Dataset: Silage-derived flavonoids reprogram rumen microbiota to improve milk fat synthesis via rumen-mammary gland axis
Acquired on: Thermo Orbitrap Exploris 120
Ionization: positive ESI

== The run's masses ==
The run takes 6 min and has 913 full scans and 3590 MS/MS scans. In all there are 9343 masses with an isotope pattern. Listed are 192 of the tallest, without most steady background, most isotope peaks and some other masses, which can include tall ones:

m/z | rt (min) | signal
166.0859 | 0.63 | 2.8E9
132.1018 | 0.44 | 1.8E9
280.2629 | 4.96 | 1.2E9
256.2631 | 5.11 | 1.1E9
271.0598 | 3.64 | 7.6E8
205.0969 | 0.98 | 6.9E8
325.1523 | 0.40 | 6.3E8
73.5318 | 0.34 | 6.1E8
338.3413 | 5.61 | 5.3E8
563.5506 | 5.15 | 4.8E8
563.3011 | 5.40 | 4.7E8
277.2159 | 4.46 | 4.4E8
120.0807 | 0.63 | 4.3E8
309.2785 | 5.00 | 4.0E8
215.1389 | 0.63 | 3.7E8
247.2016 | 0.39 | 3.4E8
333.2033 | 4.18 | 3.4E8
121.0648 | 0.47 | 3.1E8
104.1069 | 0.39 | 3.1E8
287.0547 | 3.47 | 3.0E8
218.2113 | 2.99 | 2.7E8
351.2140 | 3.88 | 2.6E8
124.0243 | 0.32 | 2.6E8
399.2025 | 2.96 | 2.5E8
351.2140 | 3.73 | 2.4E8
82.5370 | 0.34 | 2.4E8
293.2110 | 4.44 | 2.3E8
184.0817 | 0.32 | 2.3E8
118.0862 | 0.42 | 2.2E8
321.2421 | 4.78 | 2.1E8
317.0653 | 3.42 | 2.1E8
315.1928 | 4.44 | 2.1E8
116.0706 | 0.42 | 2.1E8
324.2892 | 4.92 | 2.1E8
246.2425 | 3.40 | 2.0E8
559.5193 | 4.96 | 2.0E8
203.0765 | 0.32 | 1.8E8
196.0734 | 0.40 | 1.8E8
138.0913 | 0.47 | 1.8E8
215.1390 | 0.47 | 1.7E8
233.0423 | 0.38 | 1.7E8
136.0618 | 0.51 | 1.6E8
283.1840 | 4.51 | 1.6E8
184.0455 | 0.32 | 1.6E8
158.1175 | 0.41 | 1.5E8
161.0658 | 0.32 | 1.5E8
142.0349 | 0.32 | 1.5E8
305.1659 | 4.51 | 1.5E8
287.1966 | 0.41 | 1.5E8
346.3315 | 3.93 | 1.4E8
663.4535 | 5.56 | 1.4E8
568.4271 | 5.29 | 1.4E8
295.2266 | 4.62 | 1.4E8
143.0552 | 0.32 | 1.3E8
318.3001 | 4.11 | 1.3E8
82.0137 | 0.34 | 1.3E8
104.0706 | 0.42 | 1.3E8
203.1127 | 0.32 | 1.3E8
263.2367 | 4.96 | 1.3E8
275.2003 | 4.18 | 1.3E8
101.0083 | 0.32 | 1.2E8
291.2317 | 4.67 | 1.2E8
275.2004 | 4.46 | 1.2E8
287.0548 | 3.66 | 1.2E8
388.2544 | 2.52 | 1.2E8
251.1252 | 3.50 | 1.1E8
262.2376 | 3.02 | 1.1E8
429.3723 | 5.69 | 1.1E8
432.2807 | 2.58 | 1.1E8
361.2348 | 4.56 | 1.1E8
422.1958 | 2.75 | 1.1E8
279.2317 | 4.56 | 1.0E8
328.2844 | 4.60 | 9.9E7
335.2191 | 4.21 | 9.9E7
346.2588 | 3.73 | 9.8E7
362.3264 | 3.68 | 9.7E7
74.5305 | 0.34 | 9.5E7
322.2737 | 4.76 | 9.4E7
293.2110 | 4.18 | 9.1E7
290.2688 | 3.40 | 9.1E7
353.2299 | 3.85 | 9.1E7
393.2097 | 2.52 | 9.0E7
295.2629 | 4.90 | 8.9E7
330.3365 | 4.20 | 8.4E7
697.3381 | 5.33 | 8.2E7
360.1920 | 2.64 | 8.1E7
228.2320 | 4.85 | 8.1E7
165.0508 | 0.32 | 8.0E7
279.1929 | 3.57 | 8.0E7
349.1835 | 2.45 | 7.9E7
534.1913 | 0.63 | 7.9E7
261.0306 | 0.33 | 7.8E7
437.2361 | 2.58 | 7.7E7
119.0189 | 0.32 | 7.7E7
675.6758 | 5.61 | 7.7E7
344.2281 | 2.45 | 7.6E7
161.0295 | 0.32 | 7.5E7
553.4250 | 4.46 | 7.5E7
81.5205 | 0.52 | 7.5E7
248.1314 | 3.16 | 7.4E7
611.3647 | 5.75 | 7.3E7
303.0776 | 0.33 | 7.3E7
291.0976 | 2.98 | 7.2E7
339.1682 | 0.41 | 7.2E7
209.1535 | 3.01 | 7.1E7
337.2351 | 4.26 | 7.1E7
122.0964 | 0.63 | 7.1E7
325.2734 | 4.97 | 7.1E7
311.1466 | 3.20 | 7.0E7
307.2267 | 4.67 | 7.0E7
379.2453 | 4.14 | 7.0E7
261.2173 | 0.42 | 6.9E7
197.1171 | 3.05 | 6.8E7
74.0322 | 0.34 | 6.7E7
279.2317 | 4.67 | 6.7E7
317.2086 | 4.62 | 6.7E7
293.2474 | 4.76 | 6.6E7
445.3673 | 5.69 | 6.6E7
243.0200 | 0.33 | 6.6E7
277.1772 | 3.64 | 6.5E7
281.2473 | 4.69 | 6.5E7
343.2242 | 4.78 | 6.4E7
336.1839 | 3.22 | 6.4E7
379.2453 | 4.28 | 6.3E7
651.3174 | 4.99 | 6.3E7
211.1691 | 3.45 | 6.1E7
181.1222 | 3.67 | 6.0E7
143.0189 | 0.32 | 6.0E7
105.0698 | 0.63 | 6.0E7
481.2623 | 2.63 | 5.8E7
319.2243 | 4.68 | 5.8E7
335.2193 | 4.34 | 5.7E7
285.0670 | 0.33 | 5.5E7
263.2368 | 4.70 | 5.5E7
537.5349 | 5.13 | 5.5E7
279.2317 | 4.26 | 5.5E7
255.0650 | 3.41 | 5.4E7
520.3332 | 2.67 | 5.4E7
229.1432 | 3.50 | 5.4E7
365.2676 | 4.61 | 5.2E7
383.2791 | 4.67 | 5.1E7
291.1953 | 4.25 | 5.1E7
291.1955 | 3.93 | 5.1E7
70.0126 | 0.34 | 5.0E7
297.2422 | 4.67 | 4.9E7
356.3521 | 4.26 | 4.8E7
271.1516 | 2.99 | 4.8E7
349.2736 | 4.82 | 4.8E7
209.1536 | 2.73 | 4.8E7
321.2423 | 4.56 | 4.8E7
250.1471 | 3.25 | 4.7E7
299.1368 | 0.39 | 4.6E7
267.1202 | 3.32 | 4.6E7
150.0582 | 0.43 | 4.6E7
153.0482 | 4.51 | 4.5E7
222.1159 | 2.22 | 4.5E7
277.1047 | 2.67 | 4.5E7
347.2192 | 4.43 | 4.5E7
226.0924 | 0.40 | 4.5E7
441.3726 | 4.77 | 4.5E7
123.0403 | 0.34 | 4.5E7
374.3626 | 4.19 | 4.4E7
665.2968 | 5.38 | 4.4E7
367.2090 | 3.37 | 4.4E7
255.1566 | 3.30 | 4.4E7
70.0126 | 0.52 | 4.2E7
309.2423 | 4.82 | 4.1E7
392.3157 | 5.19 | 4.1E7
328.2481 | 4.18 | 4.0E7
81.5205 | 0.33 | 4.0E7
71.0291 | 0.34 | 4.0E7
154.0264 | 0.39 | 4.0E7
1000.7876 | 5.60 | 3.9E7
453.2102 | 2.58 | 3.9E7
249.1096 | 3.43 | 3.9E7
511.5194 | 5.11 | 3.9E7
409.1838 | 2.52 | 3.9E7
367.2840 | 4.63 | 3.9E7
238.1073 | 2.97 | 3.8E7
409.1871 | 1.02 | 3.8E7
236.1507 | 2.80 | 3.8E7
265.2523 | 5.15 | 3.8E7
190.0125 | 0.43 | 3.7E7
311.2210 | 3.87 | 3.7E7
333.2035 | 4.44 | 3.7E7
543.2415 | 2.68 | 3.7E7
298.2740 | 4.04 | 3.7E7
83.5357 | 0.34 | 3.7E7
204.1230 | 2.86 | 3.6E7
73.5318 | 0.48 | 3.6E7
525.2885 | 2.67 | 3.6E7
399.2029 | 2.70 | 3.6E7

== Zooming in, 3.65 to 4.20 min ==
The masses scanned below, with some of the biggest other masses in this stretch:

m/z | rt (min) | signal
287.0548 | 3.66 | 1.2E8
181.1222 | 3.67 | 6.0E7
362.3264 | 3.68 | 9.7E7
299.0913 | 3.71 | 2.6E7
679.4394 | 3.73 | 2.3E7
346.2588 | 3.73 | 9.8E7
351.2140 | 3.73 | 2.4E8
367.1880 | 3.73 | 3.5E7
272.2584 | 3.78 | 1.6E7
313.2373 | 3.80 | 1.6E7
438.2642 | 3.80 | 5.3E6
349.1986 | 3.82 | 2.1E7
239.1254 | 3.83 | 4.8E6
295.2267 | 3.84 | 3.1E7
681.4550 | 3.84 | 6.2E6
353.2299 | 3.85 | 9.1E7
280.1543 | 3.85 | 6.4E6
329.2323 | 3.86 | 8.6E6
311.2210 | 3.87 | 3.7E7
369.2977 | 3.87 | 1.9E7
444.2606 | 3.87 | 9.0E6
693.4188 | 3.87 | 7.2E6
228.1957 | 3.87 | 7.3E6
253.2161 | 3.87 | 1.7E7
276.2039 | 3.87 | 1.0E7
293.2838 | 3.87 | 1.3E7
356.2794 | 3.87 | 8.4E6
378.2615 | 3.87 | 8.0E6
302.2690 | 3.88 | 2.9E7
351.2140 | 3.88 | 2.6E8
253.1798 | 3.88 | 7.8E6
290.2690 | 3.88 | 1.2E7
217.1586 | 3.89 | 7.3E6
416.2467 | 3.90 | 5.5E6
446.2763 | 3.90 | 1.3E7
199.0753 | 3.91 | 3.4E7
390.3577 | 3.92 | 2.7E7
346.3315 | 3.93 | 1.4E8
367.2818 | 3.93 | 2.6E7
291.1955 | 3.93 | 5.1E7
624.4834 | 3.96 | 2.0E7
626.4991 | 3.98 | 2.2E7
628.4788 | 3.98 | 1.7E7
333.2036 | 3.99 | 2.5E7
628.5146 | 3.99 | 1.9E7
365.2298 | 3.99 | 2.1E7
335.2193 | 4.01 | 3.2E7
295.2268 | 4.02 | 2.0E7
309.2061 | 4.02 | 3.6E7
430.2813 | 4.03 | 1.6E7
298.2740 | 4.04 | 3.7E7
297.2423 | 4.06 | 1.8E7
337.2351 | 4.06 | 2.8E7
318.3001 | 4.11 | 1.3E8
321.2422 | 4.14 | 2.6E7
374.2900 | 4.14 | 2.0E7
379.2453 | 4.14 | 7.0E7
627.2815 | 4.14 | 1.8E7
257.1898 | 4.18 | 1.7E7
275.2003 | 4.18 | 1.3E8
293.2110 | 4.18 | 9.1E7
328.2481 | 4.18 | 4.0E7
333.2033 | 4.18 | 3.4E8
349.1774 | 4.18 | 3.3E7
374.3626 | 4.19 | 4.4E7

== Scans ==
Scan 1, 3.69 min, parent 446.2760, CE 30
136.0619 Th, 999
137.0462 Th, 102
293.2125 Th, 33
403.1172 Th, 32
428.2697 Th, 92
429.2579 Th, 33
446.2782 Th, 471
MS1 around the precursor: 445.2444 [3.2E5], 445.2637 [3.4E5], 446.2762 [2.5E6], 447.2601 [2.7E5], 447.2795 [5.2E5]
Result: Fragments with one fitting formula: 137.0462 C5H5N4O+, 136.0619 C5H6N5+. Formula candidates: C23H36N5O4+, score 0.24.

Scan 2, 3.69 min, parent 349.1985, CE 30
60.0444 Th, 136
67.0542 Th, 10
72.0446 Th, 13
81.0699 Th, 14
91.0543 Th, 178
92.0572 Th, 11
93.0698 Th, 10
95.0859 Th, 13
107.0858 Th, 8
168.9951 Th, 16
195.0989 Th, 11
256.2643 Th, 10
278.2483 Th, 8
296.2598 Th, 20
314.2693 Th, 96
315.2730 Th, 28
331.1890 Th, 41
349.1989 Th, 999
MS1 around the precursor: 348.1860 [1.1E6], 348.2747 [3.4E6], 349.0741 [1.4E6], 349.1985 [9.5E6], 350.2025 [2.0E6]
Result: Ion formula C18H30NaO5+; adduct and structure open. Another ion of the same compound would help confirm this.

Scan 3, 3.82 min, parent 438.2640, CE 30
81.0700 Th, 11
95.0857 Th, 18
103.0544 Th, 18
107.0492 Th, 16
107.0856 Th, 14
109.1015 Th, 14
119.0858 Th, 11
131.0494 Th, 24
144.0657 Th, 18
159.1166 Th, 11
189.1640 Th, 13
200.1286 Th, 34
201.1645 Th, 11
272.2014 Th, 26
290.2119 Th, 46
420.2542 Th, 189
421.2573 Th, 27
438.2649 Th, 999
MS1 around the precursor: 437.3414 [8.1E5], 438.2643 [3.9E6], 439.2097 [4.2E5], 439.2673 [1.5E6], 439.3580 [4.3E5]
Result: Tentative composition C27H36NO4+.
Peak formulas, by exact mass:
- 438.2649: C27H36NO4+ precursor
- 420.2542: C27H34NO3+ (loss of H2O)
- 290.2119: C18H28NO2+ (loss of C9H8O2)
- 272.2014: C18H26NO+ (loss of C9H10O3)
- 201.1645: C15H21+
- 200.1286: C10H18NO3+
- 189.1640: C14H21+
- 159.1166: C12H15+
- 144.0657: C6H10NO3+
- 131.0494: C9H7O+
- 119.0858: C9H11+
- 109.1015: C8H13+
- 107.0856: C8H11+
- 107.0492: C7H7O+
- 103.0544: C8H7+
- 95.0857: C7H11+
- 81.0700: C6H9+

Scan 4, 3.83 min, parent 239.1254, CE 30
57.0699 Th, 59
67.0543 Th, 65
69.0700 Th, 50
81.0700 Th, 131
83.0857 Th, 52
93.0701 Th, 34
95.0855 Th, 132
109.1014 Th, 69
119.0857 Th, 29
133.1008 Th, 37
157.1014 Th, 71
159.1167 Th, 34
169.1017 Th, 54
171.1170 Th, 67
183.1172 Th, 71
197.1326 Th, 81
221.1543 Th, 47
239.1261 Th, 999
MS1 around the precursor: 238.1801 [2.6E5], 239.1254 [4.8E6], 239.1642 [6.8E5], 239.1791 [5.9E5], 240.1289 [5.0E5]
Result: Likely formula C11H20O4 ([M+Na]+, ion C11H20NaO4+).
Peak formulas, by exact mass:
- 239.1261: C11H20NaO4+ precursor
- 133.1008: C10H13+
- 119.0857: C9H11+
- 109.1014: C8H13+ (loss of C3H7NaO4)
- 95.0855: C7H11+ (loss of C4H9NaO4)
- 93.0701: C7H9+
- 83.0857: C6H11+ (loss of C5H9NaO4)
- 81.0700: C6H9+ (loss of C5H11NaO4)
- 69.0700: C5H9+ (loss of C6H11NaO4)
- 67.0543: C5H7+ (loss of C6H13NaO4)
- 57.0699: C4H9+ (loss of C7H11NaO4)

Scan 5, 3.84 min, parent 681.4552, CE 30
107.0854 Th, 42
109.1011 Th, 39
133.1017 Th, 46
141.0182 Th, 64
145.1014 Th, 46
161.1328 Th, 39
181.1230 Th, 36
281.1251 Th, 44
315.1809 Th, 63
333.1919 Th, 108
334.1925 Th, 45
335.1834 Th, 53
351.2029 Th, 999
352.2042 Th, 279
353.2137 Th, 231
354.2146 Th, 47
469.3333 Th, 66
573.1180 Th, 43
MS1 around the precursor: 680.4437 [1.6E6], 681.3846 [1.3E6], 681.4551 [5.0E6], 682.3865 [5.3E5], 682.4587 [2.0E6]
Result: Fragments with one fitting formula: 141.0182 C6H5O4+. Formula candidates: C32H66N4O9P+, score 0.08.

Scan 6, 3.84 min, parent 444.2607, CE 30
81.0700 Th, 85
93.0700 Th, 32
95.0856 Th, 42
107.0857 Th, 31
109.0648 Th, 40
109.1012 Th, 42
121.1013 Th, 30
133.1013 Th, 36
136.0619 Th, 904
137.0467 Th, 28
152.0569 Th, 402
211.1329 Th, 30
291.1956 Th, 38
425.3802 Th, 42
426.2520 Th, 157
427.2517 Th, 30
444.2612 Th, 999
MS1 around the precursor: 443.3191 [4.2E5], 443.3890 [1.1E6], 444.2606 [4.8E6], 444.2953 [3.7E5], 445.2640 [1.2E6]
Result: Formula candidates: C23H34N5O4+, score 0.74. The first would be C23H33N5O4 as [M+H]+. Under C23H34N5O4+: peaks explained: 291.1956 C18H27O3+, 152.0569 C5H6N5O+, 136.0619 C5H6N5+, 109.1012 C8H13+, 109.0648 C7H9O+, 95.0856 C7H11+, 81.0700 C6H9+.

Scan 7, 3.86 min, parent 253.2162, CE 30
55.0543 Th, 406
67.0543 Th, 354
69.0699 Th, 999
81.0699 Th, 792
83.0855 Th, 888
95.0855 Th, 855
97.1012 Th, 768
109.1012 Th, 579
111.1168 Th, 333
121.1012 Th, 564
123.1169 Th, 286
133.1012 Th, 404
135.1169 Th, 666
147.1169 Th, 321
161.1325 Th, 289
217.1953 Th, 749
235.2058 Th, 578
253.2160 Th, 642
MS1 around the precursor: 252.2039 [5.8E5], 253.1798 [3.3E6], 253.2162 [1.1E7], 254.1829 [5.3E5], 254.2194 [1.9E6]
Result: Ion formula C16H29O2+; adduct and structure open. Likely class: Fatty Acyls.
Peak formulas, by exact mass:
- 253.2160: C16H29O2+ precursor
- 235.2058: C16H27O+ (loss of H2O)
- 217.1953: C16H25+ (loss of 2 H2O)
- 135.1169: C10H15+ (loss of C6H14O2)
- 133.1012: C10H13+
- 123.1169: C9H15+ (loss of C7H14O2)
- 121.1012: C9H13+ (loss of C7H16O2)
- 111.1168: C8H15+ (loss of C8H14O2)
- 109.1012: C8H13+ (loss of C8H16O2)
- 97.1012: C7H13+ (loss of C9H16O2)
- 95.0855: C7H11+ (loss of C9H18O2)
- 83.0855: C6H11+ (loss of C10H18O2)
- 81.0699: C6H9+ (loss of C10H20O2)
- 69.0699: C5H9+ (loss of C11H20O2)
- 67.0543: C5H7+ (loss of C11H22O2)
- 55.0543: C4H7+ (loss of C12H22O2)

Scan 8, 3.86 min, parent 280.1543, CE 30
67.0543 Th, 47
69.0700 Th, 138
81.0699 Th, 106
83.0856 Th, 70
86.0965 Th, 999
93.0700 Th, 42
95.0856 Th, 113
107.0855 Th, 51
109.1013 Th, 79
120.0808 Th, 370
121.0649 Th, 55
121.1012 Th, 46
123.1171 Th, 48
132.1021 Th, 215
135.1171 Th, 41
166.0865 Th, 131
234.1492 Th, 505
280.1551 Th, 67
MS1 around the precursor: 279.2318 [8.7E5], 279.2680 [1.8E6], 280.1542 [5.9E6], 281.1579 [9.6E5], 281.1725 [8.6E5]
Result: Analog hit: Phe-C6:0 | CCCCCC(=O)NC(Cc1ccccc1)C(=O)O | [M+H]+ | delta +15.9949 | +O. Ion C15H22NO4+, neutral C15H21NO4. The link is tentative.
Peak formulas, by exact mass:
- 280.1551: C15H22NO4+ precursor
- 234.1492: C14H20NO2+ (loss of CH2O2)
- 166.0865: C9H12NO2+ (loss of C6H10O2)
- 135.1171: C10H15+ (loss of C5H7NO4)
- 132.1021: C6H14NO2+ (loss of C9H8O2)
- 123.1171: C9H15+ (loss of C6H7NO4)
- 121.1012: C9H13+ (loss of C6H9NO4)
- 121.0649: C8H9O+ (loss of C7H13NO3)
- 120.0808: C8H10N+ (loss of C7H12O4)
- 109.1013: C8H13+ (loss of C7H9NO4)
- 107.0855: C8H11+ (loss of C7H11NO4)
- 95.0856: C7H11+ (loss of C8H11NO4)
- 93.0700: C7H9+ (loss of C8H13NO4)
- 86.0965: C5H12N+ (loss of C10H10O4)
- 83.0856: C6H11+ (loss of C9H11NO4)
- 81.0699: C6H9+ (loss of C9H13NO4)
- 69.0700: C5H9+

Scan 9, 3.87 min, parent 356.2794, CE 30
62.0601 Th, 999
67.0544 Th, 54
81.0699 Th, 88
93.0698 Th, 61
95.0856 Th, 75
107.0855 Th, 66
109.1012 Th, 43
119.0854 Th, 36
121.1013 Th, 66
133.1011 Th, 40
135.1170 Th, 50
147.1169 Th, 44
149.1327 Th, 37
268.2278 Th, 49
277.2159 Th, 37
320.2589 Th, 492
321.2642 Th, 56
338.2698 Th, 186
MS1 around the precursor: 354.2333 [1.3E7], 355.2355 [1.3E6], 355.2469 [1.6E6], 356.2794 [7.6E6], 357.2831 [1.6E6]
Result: A weak lead: NAE 18:2;O2, C20H37NO4, [M+H]+.
Peak formulas, by exact mass:
- 338.2698: C20H36NO3+ (loss of H2O)
- 320.2589: C20H34NO2+ (loss of 2 H2O)
- 268.2278: C16H30NO2+ (loss of C4H8O2)
- 147.1169: C11H15+
- 135.1170: C10H15+
- 133.1011: C10H13+
- 121.1013: C9H13+
- 109.1012: C8H13+
- 107.0855: C8H11+
- 95.0856: C7H11+
- 93.0698: C7H9+
- 81.0699: C6H9+
- 67.0544: C5H7+
- 62.0601: C2H8NO+

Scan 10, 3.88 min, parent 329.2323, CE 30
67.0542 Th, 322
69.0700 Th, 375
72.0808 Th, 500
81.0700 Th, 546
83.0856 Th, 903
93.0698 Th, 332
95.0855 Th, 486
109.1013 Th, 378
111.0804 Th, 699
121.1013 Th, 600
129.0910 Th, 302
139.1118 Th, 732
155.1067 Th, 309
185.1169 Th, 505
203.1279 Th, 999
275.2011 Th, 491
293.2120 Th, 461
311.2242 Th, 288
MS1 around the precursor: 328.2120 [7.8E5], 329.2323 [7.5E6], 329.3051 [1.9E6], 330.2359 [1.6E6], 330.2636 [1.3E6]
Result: Ion formula C18H33O5+; adduct and structure open.
Peak formulas, by exact mass:
- 293.2120: C18H29O3+ (loss of 2 H2O)
- 275.2011: C18H27O2+ (loss of 3 H2O)
- 203.1279: C10H19O4+ (loss of C8H14O)
- 185.1169: C10H17O3+ (loss of C8H16O2)
- 155.1067: C9H15O2+ (loss of C9H18O3)
- 139.1118: C9H15O+ (loss of C9H18O4)
- 129.0910: C7H13O2+
- 121.1013: C9H13+
- 111.0804: C7H11O+
- 109.1013: C8H13+
- 95.0855: C7H11+
- 93.0698: C7H9+
- 83.0856: C6H11+
- 81.0700: C6H9+
- 69.0700: C5H9+
- 67.0542: C5H7+

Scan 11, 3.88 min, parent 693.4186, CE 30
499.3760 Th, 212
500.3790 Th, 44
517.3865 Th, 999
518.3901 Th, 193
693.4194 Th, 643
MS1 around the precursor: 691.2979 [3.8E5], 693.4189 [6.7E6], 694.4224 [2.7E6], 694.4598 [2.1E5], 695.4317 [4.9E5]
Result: Likely formula C36H62O11 ([M+Na]+, ion C36H62NaO11+).
Peak formulas, by exact mass:
- 693.4194: C36H62NaO11+ precursor
- 517.3865: C30H54NaO5+ (loss of C6H8O6)
- 499.3760: C30H52NaO4+ (loss of C6H10O7)

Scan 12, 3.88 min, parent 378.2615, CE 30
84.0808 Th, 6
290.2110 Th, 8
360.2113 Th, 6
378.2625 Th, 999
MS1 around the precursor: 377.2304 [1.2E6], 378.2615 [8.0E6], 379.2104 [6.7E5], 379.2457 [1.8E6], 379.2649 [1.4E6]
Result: A weak lead: NAE 18:2;O2, C20H37NO4, [M+Na]+. Another ion of the same compound would help confirm this.
Peak formulas, by exact mass:
- 378.2625: C20H37NNaO4+ precursor
- 290.2110: C18H28NO2+
- 84.0808: C5H10N+

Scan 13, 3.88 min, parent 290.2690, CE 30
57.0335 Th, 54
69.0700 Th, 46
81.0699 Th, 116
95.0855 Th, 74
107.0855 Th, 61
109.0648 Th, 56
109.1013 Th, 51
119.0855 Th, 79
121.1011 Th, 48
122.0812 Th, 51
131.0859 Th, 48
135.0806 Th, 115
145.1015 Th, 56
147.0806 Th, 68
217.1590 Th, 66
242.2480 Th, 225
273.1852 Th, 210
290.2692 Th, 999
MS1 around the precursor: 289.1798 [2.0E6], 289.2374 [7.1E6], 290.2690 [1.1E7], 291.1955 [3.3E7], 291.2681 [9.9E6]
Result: Tentative composition C16H36NO3+. A better scan would help confirm this.
Chance of each structure for C16H32O3 [M+NH4]+:
- 7% 16-hydroxypalmitic acid, O=C(O)CCCCCCCCCCCCCCCO
- 3% hydroxyhexadecanoate, CCCCCCCCCCCCCCC(O)C(=O)O
- 90% not listed
Peak formulas, by exact mass:
- 290.2692: C16H36NO3+ precursor
- 242.2480: C15H32NO+ (loss of CH4O2)
- 122.0812: C4H12NO3+ (loss of C12H24)
- 121.1011: C9H13+
- 119.0855: C9H11+
- 109.1013: C8H13+
- 109.0648: C7H9O+
- 107.0855: C8H11+
- 95.0855: C7H11+
- 81.0699: C6H9+
- 69.0700: C5H9+
- 57.0335: C3H5O+

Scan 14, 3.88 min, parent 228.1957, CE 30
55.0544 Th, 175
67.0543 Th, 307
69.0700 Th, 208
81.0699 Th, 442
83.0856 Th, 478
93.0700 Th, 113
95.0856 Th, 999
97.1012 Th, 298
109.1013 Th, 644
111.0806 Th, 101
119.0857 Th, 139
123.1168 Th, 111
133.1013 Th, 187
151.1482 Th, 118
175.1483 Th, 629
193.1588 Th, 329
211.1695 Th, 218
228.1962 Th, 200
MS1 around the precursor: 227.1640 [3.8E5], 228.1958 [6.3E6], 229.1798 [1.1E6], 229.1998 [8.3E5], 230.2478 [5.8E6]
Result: Ion formula C13H26NO2+; adduct and structure open. Likely class: Fatty Acyls.
Peak formulas, by exact mass:
- 228.1962: C13H26NO2+ precursor
- 211.1695: C13H23O2+ (loss of NH3)
- 193.1588: C13H21O+ (loss of H2O + NH3)
- 175.1483: C13H19+ (loss of 2 H2O + NH3)
- 151.1482: C11H19+ (loss of C2H7NO2)
- 133.1013: C10H13+
- 123.1168: C9H15+ (loss of C4H11NO2)
- 119.0857: C9H11+
- 111.0806: C7H11O+ (loss of C6H15NO)
- 109.1013: C8H13+ (loss of C5H13NO2)
- 97.1012: C7H13+ (loss of C6H13NO2)
- 95.0856: C7H11+ (loss of C6H15NO2)
- 93.0700: C7H9+
- 83.0856: C6H11+ (loss of C7H15NO2)
- 81.0699: C6H9+ (loss of C7H17NO2)
- 69.0700: C5H9+ (loss of C8H17NO2)
- 67.0543: C5H7+ (loss of C8H19NO2)
- 55.0544: C4H7+ (loss of C9H19NO2)

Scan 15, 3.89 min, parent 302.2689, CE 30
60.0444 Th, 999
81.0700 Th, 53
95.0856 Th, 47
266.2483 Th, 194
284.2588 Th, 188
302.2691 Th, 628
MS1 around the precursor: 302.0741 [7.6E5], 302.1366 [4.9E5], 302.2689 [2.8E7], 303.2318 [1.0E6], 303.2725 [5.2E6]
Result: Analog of Cer 20:0;O3; mass difference -58.0419, -C3H6O. Formula C17H35NO3, [M+H]+. The scaffold is a hypothesis.
Peak formulas, by exact mass:
- 302.2691: C17H36NO3+ precursor
- 284.2588: C17H34NO2+ (loss of H2O)
- 266.2483: C17H32NO+ (loss of 2 H2O)
- 95.0856: C7H11+
- 81.0700: C6H9+
- 60.0444: C2H6NO+

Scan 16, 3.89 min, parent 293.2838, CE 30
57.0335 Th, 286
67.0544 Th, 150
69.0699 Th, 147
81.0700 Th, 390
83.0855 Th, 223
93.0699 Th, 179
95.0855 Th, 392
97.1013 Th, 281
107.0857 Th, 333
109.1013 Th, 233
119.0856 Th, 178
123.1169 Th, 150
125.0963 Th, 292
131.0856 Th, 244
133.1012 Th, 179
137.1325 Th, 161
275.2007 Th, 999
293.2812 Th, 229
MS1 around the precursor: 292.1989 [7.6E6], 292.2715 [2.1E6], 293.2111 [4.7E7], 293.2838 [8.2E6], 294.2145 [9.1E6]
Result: Tentative composition C20H37O+. The spectrum may be mixed.
Peak formulas, by exact mass:
- 293.2812: C20H37O+ precursor
- 137.1325: C10H17+ (loss of C10H20O)
- 133.1012: C10H13+
- 125.0963: C8H13O+ (loss of C12H24)
- 123.1169: C9H15+ (loss of C11H22O)
- 119.0856: C9H11+
- 109.1013: C8H13+ (loss of C12H24O)
- 107.0857: C8H11+ (loss of C12H26O)
- 97.1013: C7H13+ (loss of C13H24O)
- 95.0855: C7H11+ (loss of C13H26O)
- 93.0699: C7H9+
- 83.0855: C6H11+
- 81.0700: C6H9+
- 69.0699: C5H9+
- 67.0544: C5H7+
- 57.0335: C3H5O+

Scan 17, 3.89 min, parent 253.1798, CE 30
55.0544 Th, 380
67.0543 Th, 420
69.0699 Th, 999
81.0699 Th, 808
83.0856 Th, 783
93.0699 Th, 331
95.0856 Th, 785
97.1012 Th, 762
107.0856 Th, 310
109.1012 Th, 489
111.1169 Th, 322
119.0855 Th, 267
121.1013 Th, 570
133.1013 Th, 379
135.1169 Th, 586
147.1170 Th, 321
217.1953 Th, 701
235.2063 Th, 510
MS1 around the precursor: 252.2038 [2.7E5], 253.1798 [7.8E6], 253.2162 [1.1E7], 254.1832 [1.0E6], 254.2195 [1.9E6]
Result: Ion formula C15H25O3+; adduct and structure open.
Peak formulas, by exact mass:
- 147.1170: C11H15+ (loss of C4H10O3)
- 135.1169: C10H15+ (loss of C5H10O3)
- 133.1013: C10H13+ (loss of C5H12O3)
- 121.1013: C9H13+ (loss of C6H12O3)
- 119.0855: C9H11+ (loss of C6H14O3)
- 111.1169: C8H15+ (loss of C7H10O3)
- 109.1012: C8H13+ (loss of C7H12O3)
- 107.0856: C8H11+ (loss of C7H14O3)
- 97.1012: C7H13+ (loss of C8H12O3)
- 95.0856: C7H11+ (loss of C8H14O3)
- 93.0699: C7H9+ (loss of C8H16O3)
- 83.0856: C6H11+ (loss of C9H14O3)
- 81.0699: C6H9+ (loss of C9H16O3)
- 69.0699: C5H9+ (loss of C10H16O3)
- 67.0543: C5H7+ (loss of C10H18O3)
- 55.0544: C4H7+ (loss of C11H18O3)

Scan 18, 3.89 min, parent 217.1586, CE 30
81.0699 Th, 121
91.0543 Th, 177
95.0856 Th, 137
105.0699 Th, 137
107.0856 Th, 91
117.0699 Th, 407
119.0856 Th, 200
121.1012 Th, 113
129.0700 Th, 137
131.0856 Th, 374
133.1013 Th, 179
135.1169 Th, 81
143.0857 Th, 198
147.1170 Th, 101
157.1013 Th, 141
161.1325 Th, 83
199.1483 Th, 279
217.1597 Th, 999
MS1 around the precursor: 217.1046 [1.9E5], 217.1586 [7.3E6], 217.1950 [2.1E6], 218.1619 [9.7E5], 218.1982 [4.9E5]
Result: Ion formula C15H21O+; adduct and structure open.
Peak formulas, by exact mass:
- 217.1597: C15H21O+ precursor
- 199.1483: C15H19+ (loss of H2O)
- 161.1325: C12H17+ (loss of C3H4O)
- 157.1013: C12H13+ (loss of C3H8O)
- 147.1170: C11H15+ (loss of C4H6O)
- 143.0857: C11H11+ (loss of C4H10O)
- 135.1169: C10H15+ (loss of C5H6O)
- 133.1013: C10H13+ (loss of C5H8O)
- 131.0856: C10H11+ (loss of C5H10O)
- 129.0700: C10H9+ (loss of C5H12O)
- 121.1012: C9H13+ (loss of C6H8O)
- 119.0856: C9H11+ (loss of C6H10O)
- 117.0699: C9H9+ (loss of C6H12O)
- 107.0856: C8H11+ (loss of C7H10O)
- 105.0699: C8H9+ (loss of C7H12O)
- 95.0856: C7H11+ (loss of C8H10O)
- 91.0543: C7H7+ (loss of C8H14O)
- 81.0699: C6H9+ (loss of C9H12O)

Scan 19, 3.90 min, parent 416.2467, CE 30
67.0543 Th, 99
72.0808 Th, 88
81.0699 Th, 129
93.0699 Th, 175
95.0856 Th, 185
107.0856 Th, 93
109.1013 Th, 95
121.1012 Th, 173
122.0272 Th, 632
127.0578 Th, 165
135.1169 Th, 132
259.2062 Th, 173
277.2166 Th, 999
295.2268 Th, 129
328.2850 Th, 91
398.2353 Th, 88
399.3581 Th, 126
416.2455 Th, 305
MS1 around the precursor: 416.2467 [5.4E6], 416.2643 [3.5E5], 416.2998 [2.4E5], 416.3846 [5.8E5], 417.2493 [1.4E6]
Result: Likely formula C21H37NO5S ([M+H]+, ion C21H38NO5S+).
Peak formulas, by exact mass:
- 416.2455: C21H38NO5S+ precursor
- 398.2353: C21H36NO4S+ (loss of H2O)
- 328.2850: C19H38NO3+ (loss of C2O2S)
- 295.2268: C18H31O3+ (loss of C3H7NO2S)
- 277.2166: C18H29O2+ (loss of C3H9NO3S)
- 259.2062: C18H27O+
- 135.1169: C10H15+
- 127.0578: C7H11S+
- 122.0272: C3H8NO2S+
- 121.1012: C9H13+
- 109.1013: C8H13+
- 107.0856: C8H11+
- 95.0856: C7H11+
- 93.0699: C7H9+
- 81.0699: C6H9+
- 72.0808: C4H10N+
- 67.0543: C5H7+

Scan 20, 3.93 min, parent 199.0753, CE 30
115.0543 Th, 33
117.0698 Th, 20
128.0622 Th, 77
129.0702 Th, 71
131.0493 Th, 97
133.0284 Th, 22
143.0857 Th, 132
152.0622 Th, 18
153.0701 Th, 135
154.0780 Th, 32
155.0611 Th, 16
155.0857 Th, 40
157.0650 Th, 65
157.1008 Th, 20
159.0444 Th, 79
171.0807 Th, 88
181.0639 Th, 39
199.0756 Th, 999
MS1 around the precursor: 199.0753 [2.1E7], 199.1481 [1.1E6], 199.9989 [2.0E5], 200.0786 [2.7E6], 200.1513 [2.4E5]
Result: Ion formula C13H11O2+; adduct and structure open.
Peak formulas, by exact mass:
- 199.0756: C13H11O2+ precursor
- 181.0639: C13H9O+ (loss of H2O)
- 171.0807: C12H11O+ (loss of CO)
- 159.0444: C10H7O2+ (loss of C3H4)
- 157.0650: C11H9O+ (loss of C2H2O)
- 155.0857: C12H11+ (loss of CO2)
- 154.0780: C12H10+•
- 153.0701: C12H9+ (loss of CH2O2)
- 152.0622: C12H8+•
- 143.0857: C11H11+ (loss of C2O2)
- 133.0284: C8H5O2+ (loss of C5H6)
- 131.0493: C9H7O+ (loss of C4H4O)
- 129.0702: C10H9+ (loss of C3H2O2)
- 128.0622: C10H8+•
- 117.0698: C9H9+ (loss of C4H2O2)
- 115.0543: C9H7+ (loss of C4H4O2)

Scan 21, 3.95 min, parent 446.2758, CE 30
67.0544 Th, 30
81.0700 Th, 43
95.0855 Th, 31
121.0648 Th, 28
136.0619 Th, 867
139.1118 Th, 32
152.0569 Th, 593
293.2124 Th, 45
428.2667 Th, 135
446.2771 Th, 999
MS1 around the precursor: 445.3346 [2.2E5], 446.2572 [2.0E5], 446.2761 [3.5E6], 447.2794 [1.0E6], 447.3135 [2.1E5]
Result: Losses from the precursor: H2O to 428.2667. Formula candidates: C23H36N5O4+, score 0.81. The first would be C23H35N5O4 as [M+H]+. Under C23H36N5O4+: assigned product ions: 428.2667 C23H34N5O3+, 152.0569 C5H6N5O+, 136.0619 C5H6N5+, 81.0700 C6H9+.

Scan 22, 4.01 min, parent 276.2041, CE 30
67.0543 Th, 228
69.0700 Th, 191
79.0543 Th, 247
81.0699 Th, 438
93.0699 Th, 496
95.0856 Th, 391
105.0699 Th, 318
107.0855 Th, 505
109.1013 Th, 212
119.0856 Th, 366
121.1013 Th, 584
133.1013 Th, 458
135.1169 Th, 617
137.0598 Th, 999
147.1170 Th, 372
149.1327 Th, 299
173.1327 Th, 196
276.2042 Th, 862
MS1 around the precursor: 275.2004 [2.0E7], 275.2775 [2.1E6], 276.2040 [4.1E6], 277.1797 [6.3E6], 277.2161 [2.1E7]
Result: Likely formula C18H28O3 ([M+H-H2O]+, ion C18H27O2+). The selected precursor is its M+1 isotope peak.

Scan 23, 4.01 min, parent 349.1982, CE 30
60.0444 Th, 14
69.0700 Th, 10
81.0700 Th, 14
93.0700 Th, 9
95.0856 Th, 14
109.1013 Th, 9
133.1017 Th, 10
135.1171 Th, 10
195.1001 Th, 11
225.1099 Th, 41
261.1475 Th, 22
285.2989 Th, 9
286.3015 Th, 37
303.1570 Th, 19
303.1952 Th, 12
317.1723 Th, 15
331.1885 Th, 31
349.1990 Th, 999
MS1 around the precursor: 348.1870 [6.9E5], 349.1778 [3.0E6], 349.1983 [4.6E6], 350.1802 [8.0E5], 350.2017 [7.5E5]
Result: Losses from the precursor: H2O to 331.1885, CH4O to 317.1723, C2H6O to 303.1570. Fragments with one fitting formula: 135.1171 C10H15+, 133.1017 C10H13+, 109.1013 C8H13+, 95.0856 C7H11+, 93.0700 C7H9+, 81.0700 C6H9+, 69.0700 C5H9+, 60.0444 C2H6NO+.

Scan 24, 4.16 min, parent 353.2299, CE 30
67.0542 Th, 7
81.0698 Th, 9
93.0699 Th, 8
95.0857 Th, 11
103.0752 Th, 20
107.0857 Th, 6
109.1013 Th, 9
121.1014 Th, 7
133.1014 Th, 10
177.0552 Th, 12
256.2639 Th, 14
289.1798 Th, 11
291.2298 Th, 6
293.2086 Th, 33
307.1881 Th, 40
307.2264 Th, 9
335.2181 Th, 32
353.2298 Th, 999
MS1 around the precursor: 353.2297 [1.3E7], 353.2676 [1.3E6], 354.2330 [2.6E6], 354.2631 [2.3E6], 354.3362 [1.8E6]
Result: Tentative composition C18H34NaO5+. Another ion of the same compound would help confirm this.
Peak formulas, by exact mass:
- 353.2298: C18H34NaO5+ precursor
- 307.1881: C16H28NaO4+ (loss of C2H6O)
- 293.2086: C16H30NaO3+ (loss of C2H4O2)
- 291.2298: C17H32NaO2+ (loss of CH2O3)
- 133.1014: C10H13+
- 121.1014: C9H13+
- 109.1013: C8H13+
- 107.0857: C8H11+
- 103.0752: C5H11O2+
- 95.0857: C7H11+
- 93.0699: C7H9+
- 81.0698: C6H9+
- 67.0542: C5H7+

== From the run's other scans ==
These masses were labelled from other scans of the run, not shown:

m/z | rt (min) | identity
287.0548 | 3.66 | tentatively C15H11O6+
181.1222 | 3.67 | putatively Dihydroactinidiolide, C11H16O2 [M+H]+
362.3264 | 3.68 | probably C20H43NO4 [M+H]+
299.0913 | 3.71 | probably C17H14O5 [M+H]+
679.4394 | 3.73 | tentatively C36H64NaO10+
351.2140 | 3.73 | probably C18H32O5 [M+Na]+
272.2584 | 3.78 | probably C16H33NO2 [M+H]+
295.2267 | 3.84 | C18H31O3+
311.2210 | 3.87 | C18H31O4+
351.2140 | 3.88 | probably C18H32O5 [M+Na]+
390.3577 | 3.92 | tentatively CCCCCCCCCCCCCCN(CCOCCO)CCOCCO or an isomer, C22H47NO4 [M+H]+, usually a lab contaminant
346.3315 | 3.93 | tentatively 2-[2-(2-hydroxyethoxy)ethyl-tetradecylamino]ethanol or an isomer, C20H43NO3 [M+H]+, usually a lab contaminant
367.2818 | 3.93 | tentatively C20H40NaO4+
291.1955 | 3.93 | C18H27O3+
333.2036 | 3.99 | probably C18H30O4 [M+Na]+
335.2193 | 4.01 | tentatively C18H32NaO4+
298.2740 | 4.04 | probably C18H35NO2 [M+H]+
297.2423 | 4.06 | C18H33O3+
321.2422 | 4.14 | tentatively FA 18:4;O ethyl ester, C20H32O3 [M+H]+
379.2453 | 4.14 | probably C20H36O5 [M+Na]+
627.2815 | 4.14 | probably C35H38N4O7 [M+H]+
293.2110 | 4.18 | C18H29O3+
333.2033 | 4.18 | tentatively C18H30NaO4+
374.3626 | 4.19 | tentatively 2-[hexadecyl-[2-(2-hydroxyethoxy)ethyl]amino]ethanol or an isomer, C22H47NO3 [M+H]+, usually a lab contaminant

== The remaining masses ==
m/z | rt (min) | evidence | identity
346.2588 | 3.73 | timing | probably [M+NH4]+ of the molecule that gives 351.2140 (C18H32O5)
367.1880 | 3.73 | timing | probably [M+K]+ of the molecule that gives 351.2140 (C18H32O5)
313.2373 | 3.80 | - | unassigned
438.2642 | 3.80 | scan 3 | tentatively C27H36NO4+
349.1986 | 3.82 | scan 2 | probably C18H30NaO5+
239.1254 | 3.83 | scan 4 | probably C11H20O4 [M+Na]+
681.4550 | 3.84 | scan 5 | unassigned
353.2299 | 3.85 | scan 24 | tentatively C18H34NaO5+
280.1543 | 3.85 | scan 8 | probably C15H21NO4 [M+H]+
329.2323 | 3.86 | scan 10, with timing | probably [M+H]+ of the molecule that gives 351.2140 (C18H32O5)
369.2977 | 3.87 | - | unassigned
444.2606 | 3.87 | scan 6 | unassigned
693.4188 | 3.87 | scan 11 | probably C36H62O11 [M+Na]+
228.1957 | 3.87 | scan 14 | C13H26NO2+
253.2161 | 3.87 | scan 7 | C16H29O2+
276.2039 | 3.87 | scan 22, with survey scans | probably an isotope peak of 275.2005
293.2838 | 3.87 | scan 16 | tentatively C20H37O+ (the spectrum may be mixed)
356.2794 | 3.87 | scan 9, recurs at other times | tentatively NAE 18:2;O2, C20H37NO4 [M+H]+ (perhaps background, or a peak's tail)
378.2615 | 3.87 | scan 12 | tentatively NAE 18:2;O2, C20H37NO4 [M+Na]+
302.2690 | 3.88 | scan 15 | probably C17H35NO3 [M+H]+
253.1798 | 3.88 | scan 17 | C15H25O3+
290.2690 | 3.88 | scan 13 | tentatively C16H36NO3+
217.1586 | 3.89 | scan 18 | C15H21O+
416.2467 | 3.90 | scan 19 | probably C21H37NO5S [M+H]+
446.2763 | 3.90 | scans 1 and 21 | unassigned
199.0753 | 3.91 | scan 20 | C13H11O2+
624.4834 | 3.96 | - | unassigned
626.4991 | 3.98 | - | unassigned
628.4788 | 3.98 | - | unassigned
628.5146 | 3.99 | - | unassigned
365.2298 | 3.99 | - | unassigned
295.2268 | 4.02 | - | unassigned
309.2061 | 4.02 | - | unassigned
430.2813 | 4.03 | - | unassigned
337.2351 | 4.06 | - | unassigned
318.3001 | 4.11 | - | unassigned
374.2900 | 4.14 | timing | probably [M+NH4]+ of the molecule that gives 379.2453 (C20H36O5)
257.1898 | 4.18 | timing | probably [M+H-2H2O]+ of the molecule that gives 293.2110 (C18H28O3)
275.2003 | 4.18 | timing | probably [M+H-H2O]+ of the molecule that gives 293.2110 (C18H28O3)
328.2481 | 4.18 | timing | probably [M+NH4]+ of the molecule that gives 333.2033 (tentatively C18H30O4)
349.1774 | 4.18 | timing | probably [M+K]+ of the molecule that gives 333.2033 (tentatively C18H30O4)

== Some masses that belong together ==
- At 3.73 min, 3 masses probably come from one molecule, C18H32O5: 351.2140 [M+Na]+, 346.2588 [M+NH4]+ and 367.1880 [M+K]+.
- At 3.88 min, 2 masses probably come from one molecule, C18H32O5: 351.2140 [M+Na]+ and 329.2323 [M+H]+.
- At 4.14 min, 2 masses probably come from one molecule, C20H36O5: 379.2453 [M+Na]+ and 374.2900 [M+NH4]+.
- At 4.18 min, 3 masses probably come from one molecule, C18H30O4: 333.2033 [M+Na]+, 328.2481 [M+NH4]+ and 349.1774 [M+K]+.
- At 4.18 min, 3 masses probably come from one molecule, C18H28O3: 293.2110 [M+H]+, 275.2003 [M+H-H2O]+ and 257.1898 [M+H-2H2O]+.